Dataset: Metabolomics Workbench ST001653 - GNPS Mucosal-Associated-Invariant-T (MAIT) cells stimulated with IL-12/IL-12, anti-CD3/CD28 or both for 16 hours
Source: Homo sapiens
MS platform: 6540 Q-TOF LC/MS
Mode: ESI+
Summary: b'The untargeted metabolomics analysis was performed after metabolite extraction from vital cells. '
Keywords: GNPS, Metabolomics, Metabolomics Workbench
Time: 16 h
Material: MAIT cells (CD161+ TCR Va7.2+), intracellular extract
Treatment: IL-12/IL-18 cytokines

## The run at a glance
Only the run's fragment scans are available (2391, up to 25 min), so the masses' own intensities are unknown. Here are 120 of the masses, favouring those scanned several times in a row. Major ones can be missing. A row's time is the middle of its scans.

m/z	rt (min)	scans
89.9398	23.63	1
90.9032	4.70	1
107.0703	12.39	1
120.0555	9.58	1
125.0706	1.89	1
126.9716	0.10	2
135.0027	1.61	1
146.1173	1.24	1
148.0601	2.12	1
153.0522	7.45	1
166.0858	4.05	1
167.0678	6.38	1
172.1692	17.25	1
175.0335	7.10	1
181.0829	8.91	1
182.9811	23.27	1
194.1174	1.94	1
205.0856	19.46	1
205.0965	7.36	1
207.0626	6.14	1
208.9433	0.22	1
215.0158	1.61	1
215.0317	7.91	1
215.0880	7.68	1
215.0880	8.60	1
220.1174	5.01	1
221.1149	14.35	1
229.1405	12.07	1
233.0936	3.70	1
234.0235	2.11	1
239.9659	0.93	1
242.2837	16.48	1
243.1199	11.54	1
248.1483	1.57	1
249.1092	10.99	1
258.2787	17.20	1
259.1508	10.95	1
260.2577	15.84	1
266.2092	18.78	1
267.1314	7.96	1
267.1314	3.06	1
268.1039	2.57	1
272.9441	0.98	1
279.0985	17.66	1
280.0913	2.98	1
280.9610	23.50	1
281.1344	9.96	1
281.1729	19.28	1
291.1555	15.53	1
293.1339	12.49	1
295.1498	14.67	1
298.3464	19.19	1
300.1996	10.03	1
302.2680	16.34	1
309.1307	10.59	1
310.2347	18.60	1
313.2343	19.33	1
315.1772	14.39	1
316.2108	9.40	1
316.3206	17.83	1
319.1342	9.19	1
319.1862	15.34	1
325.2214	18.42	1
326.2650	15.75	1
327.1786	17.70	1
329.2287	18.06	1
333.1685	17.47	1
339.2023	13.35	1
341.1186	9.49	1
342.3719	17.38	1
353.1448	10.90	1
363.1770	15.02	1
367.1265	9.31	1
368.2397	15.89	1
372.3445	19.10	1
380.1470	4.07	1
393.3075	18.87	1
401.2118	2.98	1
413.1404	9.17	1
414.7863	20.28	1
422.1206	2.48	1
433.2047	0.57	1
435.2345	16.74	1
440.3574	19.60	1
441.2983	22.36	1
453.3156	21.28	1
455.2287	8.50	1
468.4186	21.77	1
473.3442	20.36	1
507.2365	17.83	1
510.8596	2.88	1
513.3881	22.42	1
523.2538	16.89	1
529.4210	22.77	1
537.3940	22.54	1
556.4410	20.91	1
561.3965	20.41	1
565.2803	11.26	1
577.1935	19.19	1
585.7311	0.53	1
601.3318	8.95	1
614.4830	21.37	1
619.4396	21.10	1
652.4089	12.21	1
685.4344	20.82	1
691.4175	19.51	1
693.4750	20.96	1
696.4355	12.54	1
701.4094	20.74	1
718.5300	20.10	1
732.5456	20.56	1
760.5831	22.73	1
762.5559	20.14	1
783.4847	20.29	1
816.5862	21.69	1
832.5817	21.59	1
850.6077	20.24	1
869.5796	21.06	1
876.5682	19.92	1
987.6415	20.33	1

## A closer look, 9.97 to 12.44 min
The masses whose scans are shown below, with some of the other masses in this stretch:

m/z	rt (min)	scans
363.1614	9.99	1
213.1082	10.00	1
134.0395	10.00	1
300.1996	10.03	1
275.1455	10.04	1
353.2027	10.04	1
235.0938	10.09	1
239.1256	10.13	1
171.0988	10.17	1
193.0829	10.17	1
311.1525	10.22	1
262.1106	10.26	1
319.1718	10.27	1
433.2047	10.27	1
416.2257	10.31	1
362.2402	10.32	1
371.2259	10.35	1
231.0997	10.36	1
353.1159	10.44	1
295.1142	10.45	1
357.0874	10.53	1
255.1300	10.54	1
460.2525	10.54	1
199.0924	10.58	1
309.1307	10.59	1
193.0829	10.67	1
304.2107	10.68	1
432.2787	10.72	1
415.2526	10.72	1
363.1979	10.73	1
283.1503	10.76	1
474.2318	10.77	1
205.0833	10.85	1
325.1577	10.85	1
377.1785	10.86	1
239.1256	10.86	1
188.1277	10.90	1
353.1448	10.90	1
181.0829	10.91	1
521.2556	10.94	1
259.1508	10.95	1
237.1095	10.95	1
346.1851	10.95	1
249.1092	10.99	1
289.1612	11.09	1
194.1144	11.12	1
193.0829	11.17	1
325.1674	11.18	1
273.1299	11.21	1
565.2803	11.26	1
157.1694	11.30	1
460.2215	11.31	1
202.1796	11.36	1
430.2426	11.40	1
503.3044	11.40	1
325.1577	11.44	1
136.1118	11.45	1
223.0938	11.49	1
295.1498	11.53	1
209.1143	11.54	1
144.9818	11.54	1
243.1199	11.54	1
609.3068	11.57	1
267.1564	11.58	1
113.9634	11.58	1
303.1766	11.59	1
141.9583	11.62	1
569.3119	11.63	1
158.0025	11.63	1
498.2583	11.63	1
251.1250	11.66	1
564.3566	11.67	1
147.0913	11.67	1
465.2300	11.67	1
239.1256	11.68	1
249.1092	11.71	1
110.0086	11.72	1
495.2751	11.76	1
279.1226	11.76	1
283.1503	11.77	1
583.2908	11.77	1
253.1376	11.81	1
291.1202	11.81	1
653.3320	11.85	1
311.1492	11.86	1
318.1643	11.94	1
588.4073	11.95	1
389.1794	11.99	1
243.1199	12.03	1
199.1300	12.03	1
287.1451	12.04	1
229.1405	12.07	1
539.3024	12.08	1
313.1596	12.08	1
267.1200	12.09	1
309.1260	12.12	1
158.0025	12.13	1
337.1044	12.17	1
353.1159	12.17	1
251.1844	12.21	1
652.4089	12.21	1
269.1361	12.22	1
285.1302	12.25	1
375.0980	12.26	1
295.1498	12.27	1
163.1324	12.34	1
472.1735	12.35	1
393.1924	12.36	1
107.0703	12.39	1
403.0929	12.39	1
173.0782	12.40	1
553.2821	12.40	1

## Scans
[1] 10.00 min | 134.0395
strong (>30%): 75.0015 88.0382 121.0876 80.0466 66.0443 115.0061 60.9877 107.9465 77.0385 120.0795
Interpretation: Unknown.

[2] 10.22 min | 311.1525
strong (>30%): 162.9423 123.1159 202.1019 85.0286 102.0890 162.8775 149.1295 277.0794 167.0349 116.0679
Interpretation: By mass alone: 123.1159 C9H15+, 85.0286 C4H5O2+.

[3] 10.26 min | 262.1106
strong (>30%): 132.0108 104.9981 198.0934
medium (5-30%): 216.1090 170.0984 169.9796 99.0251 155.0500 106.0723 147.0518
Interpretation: Precursor loses CH2O2 + H2O to 198.0934.

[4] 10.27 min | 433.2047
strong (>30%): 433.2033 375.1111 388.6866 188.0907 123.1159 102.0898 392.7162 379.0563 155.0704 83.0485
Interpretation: By mass alone: 155.0704 C8H11O3+, 123.1159 C9H15+.

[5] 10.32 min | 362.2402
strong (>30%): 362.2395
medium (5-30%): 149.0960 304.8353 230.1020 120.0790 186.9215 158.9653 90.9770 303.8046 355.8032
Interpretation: By mass alone: 149.0960 C10H13O+.

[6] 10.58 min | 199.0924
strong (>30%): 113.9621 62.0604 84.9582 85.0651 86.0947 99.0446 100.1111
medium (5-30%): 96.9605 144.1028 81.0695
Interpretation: By mass alone: 62.0604 C2H8NO+.

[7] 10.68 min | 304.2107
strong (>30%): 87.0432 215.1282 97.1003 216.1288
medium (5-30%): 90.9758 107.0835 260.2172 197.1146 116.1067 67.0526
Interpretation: Ion C15H30NO5+, likely [M]+ of C15H30NO5; structure open. This scan alone may not settle the call.
Assigned peaks: 87.0432 C4H7O2+; 97.1003 C7H13+; 116.1067 C6H14NO+; 215.1282 C11H19O4+ (loss of C4H11NO)
Candidates for C15H30NO5 [M]+, with the chance of each: C[N+](C)(CCO)CCOC(=O)CCCCCCCC(=O)O (in silico) 13%; not listed 87%

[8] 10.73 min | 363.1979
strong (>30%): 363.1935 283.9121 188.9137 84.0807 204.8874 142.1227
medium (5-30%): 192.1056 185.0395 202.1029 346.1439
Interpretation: By mass alone: 142.1227 C8H16NO+, 84.0807 C5H10N+. Possible markers: 84.0807 (lysine or pipecolate immonium).

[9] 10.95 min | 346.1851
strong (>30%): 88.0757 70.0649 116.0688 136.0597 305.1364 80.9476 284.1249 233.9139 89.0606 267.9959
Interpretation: By mass alone: 88.0757 C4H10NO+, 70.0649 C4H8N+. Possible markers: 70.0649 (proline immonium).

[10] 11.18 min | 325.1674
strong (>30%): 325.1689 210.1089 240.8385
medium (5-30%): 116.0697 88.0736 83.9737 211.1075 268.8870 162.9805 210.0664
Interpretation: By mass alone: 116.0697 C5H10NO2+.

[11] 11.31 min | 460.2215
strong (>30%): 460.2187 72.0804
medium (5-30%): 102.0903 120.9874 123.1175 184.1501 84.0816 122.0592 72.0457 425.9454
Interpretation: By mass alone: 123.1175 C9H15+, 84.0816 C5H10N+, 72.0804 C4H10N+. Possible markers: 84.0816 (lysine or pipecolate immonium).

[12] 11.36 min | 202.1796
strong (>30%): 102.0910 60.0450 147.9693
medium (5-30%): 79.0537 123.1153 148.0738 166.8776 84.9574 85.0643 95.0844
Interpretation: [M+H]+ of C11H23NO2; best candidate, uncertain: 4-Hydroxy-1-(2-hydroxyethyl)-2,2,6,6-tetramethylpiperidine, CC1(C)CC(O)CC(C)(C)N1CCO.
Assigned peaks: 60.0450 C2H6NO+; 79.0537 C6H7+; 85.0643 C5H9O+; 95.0844 C7H11+; 102.0910 C5H12NO+
Candidates for C11H23NO2 [M+H]+, with the chance of each: 4-Hydroxy-1-(2-hydroxyethyl)-2,2,6,6-tetramethylpiperidine, CC1(C)CC(O)CC(C)(C)N1CCO 51%; not listed 49%

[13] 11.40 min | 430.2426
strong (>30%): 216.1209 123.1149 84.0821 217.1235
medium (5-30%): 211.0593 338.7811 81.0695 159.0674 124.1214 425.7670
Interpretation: The ion is C21H36NO8+. This scan alone may not settle the call.

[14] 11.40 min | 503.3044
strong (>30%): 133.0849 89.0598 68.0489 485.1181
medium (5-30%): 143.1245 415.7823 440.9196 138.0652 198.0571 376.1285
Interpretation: Likely undecaethylene glycol, OCCOCCOCCOCCOCCOCCOCCOCCOCCOCCOCCO (C22H46O12, [M+H]+). Much of the strong signal is not assigned to this ion.

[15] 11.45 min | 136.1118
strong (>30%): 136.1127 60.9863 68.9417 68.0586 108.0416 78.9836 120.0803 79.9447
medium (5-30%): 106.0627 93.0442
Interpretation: Tentative composition C9H14N+. Much of the strong signal is not assigned to this ion.

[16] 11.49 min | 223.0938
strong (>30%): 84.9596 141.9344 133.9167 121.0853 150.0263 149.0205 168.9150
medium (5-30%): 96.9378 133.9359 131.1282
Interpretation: By mass alone: 131.1282 C5H15N4+, 121.0853 C5H13O3+.

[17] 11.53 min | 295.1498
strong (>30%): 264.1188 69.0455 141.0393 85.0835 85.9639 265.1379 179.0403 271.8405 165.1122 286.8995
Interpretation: By mass alone: 69.0455 C3H5N2+.

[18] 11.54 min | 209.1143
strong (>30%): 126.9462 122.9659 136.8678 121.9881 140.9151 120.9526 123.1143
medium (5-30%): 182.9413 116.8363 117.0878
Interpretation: Tentative composition C10H18NaO3+. This scan alone may not settle the call. Much of the strong signal is not assigned to this ion.

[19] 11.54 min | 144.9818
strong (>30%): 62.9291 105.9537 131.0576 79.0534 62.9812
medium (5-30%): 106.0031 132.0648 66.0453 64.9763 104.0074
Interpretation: Likely inorganic or metal-containing ion.

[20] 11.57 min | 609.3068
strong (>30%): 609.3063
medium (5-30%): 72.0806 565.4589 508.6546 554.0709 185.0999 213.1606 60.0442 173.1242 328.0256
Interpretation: Tentative composition C36H41N4O5+.

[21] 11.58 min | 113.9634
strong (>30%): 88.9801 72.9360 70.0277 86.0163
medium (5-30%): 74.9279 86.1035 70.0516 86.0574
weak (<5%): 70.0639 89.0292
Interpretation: Likely inorganic or metal-containing ion. This scan alone may not settle the call.

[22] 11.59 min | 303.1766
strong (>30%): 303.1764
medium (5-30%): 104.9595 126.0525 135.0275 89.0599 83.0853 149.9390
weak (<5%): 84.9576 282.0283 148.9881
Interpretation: By mass alone: 89.0599 C4H9O2+, 83.0853 C6H11+. Possible markers: 89.0599 (polyethylene glycol unit).

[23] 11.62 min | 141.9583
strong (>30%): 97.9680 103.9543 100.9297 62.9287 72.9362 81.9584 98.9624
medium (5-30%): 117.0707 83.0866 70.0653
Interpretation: Likely inorganic or metal-containing ion.

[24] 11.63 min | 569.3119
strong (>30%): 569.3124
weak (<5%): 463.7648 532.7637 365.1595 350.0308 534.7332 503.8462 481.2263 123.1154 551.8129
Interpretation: The ion is C24H50NaO13+. This ion alone may not settle the call.

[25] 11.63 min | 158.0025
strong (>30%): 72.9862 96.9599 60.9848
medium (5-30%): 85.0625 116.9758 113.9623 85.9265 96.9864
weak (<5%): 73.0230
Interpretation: Likely inorganic or metal-containing ion.

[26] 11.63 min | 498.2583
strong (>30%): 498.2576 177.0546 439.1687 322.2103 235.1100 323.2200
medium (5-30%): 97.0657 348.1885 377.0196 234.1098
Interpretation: [M+H]+ of C27H35N3O6; a weak lead is Di-feruloyl-spermidine, COc1cc(C=CC(=O)NCCCCNCCCNC(=O)C=Cc2ccc(O)c(OC)c2)ccc1O or something close to it.

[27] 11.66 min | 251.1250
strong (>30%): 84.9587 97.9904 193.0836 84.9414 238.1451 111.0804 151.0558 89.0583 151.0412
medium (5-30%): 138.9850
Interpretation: Tentative composition C12H20NaO4+. This scan alone may not settle the call. Much of the strong signal is not assigned to this ion.

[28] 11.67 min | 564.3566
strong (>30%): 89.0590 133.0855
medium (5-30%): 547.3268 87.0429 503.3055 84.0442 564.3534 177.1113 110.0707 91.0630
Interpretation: Likely dodecaethylene glycol, OCCOCCOCCOCCOCCOCCOCCOCCOCCOCCOCCOCCO (C24H50O13, [M+NH4]+). Class: Organooxygen compounds.
Assigned peaks: 89.0590 C4H9O2+ (piece *CCOCCO); 133.0855 C6H13O3+ (piece *CCOCCOCCO); 177.1113 C8H17O4+ (piece *CCOCCOCCOCCO); 503.3055 C22H47O12+ (piece *OCCOCCOCCOCCOCCOCCOCCOCCOCCOCCOCCO); 564.3534 C24H54NO13+ precursor
Candidates for C24H50O13 [M+NH4]+, with the chance of each: dodecaethylene glycol, OCCOCCOCCOCCOCCOCCOCCOCCOCCOCCOCCOCCO 89%; not listed 11%

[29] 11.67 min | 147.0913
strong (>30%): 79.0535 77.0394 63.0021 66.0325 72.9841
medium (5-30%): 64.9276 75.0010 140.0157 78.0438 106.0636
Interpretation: Ion C9H11N2+, likely [M+H]+ of C9H10N2; structure open.

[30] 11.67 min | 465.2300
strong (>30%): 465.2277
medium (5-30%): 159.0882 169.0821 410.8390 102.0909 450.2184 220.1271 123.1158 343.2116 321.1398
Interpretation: Tentative composition C19H38NaO11+. This ion alone may not settle the call.

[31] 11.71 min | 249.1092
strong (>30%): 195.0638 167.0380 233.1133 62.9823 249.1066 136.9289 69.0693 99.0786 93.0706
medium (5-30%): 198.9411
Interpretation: Tentative composition C12H18NaO4+. This scan alone may not settle the call. Much of the strong signal is not assigned to this ion.

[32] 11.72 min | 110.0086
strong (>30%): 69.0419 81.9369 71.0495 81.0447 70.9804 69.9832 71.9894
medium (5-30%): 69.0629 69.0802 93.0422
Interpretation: Likely inorganic or metal-containing ion. This scan alone may not settle the call.

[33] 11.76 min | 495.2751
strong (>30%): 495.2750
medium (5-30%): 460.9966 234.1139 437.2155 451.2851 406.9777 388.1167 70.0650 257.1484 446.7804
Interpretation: Precursor loses CO2 to 451.2851. By mass alone: 70.0650 C4H8N+. Possible markers: 70.0650 (proline immonium).

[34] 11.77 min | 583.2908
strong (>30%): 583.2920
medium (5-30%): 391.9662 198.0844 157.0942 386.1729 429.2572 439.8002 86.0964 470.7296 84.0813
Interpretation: By mass alone: 86.0964 C5H12N+, 84.0813 C5H10N+. Possible markers: 86.0964 (leucine or isoleucine immonium), 84.0813 (lysine or pipecolate immonium).

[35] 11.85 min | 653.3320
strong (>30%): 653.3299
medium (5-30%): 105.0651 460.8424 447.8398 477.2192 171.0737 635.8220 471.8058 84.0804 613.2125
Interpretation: By mass alone: 105.0651 C3H9N2O2+, 84.0804 C5H10N+. Possible markers: 84.0804 (lysine or pipecolate immonium).

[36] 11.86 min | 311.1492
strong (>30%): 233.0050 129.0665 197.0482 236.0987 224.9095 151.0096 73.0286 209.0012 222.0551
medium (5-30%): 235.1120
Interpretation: By mass alone: 73.0286 C3H5O2+.

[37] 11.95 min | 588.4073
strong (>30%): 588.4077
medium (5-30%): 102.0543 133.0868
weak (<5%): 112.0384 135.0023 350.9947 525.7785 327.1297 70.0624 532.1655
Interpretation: By mass alone: 112.0384 C5H6NO2+, 102.0543 C4H8NO2+.

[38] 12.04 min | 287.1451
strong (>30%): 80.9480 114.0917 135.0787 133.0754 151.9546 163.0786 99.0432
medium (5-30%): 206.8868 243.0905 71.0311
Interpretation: Unassigned.

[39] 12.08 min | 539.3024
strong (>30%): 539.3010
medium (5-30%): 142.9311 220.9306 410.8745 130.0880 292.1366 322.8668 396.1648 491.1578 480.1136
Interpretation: Tentative composition C23H48NaO12+. This ion alone may not settle the call.

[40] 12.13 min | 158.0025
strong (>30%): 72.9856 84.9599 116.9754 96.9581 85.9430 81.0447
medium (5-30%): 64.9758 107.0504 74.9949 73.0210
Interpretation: Likely inorganic or metal-containing ion.

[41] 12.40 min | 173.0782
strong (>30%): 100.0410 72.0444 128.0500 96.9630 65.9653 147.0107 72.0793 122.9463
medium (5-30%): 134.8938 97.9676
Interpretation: Not annotated.

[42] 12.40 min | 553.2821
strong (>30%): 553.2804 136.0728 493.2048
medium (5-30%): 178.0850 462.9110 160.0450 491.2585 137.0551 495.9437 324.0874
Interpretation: Tentative composition C23H46NaO13+. This ion alone may not settle the call.

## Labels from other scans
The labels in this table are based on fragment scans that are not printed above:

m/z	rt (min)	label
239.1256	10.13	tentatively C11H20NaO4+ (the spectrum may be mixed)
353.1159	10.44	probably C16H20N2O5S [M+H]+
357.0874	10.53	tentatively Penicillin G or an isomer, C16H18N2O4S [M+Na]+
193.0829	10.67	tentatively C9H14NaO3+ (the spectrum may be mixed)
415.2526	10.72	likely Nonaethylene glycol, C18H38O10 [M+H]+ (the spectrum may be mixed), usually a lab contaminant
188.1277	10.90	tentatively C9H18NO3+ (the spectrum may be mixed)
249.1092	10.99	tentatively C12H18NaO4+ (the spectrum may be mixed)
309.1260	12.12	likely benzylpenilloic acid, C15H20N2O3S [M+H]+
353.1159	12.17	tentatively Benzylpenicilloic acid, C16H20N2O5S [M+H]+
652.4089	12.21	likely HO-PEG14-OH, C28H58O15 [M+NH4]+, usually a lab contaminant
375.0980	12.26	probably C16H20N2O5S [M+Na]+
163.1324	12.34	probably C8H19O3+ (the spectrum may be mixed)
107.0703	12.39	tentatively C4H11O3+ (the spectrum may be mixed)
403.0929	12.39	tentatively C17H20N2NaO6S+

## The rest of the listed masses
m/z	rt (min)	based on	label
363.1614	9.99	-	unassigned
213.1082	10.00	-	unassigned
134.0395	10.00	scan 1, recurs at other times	unassigned (perhaps background, or a peak's tail)
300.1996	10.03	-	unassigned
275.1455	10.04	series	probably a PEG-type polymer or detergent, in a series 44.026 Da apart in neutral mass
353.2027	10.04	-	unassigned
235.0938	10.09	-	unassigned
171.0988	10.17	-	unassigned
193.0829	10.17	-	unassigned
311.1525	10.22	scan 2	unassigned
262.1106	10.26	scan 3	unassigned
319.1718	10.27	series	probably a PEG-type polymer or detergent, in a series 44.026 Da apart in neutral mass
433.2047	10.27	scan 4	unassigned
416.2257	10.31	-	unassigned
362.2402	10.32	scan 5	unassigned
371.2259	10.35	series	probably a PEG-type polymer or detergent, in a series 44.026 Da apart in neutral mass
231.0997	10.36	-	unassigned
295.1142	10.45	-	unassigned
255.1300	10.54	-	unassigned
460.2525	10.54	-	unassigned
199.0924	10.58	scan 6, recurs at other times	unassigned (perhaps background, or a peak's tail)
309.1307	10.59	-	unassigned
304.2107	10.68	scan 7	probably C15H30NO5 [M]+
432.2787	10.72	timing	probably [M+NH4]+ of the molecule that gives 415.2526 (likely Nonaethylene glycol), usually a lab contaminant
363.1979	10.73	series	probably a PEG-type polymer or detergent, in a series 44.026 Da apart in neutral mass
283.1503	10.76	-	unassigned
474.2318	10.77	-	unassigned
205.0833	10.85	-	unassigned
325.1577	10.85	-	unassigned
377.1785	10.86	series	probably a PEG-type polymer or detergent, in a series 44.026 Da apart in neutral mass
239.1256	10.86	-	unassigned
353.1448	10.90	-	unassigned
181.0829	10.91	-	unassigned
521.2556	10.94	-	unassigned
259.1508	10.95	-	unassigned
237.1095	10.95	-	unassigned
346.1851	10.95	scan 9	unassigned
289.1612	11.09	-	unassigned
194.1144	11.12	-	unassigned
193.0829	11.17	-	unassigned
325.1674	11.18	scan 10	unassigned
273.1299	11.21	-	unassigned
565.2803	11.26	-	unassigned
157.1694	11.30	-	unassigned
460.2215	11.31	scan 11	unassigned
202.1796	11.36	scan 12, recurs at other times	tentatively 4-Hydroxy-1-(2-hydroxyethyl)-2,2,6,6-tetramethylpiperidine, C11H23NO2 [M+H]+, usually a lab contaminant (perhaps background, or a peak's tail)
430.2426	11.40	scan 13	probably C21H36NO8+
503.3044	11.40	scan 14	likely undecaethylene glycol, C22H46O12 [M+H]+ (the spectrum may be mixed), usually a lab contaminant
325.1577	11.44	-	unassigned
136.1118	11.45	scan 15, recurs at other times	tentatively C9H14N+ (the spectrum may be mixed) (perhaps background, or a peak's tail)
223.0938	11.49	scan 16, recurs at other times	unassigned (perhaps background, or a peak's tail)
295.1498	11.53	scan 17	unassigned
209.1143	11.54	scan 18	tentatively C10H18NaO3+ (the spectrum may be mixed)
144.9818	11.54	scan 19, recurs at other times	probably an inorganic or metal-containing ion (perhaps background, or a peak's tail)
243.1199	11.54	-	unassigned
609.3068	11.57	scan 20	tentatively C36H41N4O5+
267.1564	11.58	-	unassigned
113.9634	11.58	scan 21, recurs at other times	probably an inorganic or metal-containing ion (perhaps background, or a peak's tail)
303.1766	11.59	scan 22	unassigned
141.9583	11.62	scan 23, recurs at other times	probably an inorganic or metal-containing ion (perhaps background, or a peak's tail)
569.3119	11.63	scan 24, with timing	probably [M+Na]+ of the molecule that gives 564.3566 (likely dodecaethylene glycol), usually a lab contaminant
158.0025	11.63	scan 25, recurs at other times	probably an inorganic or metal-containing ion (perhaps background, or a peak's tail)
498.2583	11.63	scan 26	tentatively Di-feruloyl-spermidine or an isomer, C27H35N3O6 [M+H]+
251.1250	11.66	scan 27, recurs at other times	tentatively C12H20NaO4+ (the spectrum may be mixed) (perhaps background, or a peak's tail)
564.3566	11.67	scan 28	likely dodecaethylene glycol, C24H50O13 [M+NH4]+, usually a lab contaminant
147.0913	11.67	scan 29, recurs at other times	probably C9H10N2 [M+H]+ (perhaps background, or a peak's tail)
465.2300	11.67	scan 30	tentatively C19H38NaO11+, in a PEG-type series, so probably a contaminant
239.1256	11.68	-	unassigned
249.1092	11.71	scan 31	tentatively C12H18NaO4+ (the spectrum may be mixed)
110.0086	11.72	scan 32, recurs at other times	probably an inorganic or metal-containing ion (perhaps background, or a peak's tail)
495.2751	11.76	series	probably a PEG-type polymer or detergent, in a series 44.026 Da apart in neutral mass
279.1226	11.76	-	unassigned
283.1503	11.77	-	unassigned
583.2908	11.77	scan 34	unassigned
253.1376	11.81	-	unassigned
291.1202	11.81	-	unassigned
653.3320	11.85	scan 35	unassigned
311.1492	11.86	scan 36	unassigned
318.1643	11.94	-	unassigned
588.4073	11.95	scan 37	unassigned
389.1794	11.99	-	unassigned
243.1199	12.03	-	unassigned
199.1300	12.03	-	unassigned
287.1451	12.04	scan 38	unassigned
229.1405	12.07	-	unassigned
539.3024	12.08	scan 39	tentatively C23H48NaO12+, in a PEG-type series, so probably a contaminant
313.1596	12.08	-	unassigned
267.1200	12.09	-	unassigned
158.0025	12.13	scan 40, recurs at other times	probably an inorganic or metal-containing ion (perhaps background, or a peak's tail)
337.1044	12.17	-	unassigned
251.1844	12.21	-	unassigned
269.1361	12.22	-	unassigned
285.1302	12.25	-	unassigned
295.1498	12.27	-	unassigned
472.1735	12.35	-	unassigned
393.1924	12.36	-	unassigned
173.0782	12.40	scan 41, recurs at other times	unassigned (perhaps background, or a peak's tail)
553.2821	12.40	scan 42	tentatively C23H46NaO13+, in a PEG-type series, so probably a contaminant

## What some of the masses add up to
- At 10.72 min, 2 masses probably come from one molecule, likely Nonaethylene glycol (C18H38O10), usually a lab contaminant: 415.2526 [M+H]+ and 432.2787 [M+NH4]+.
- At 11.67 min, 2 masses probably come from one molecule, likely dodecaethylene glycol (C24H50O13), usually a lab contaminant: 564.3566 [M+NH4]+ and 569.3119 [M+Na]+.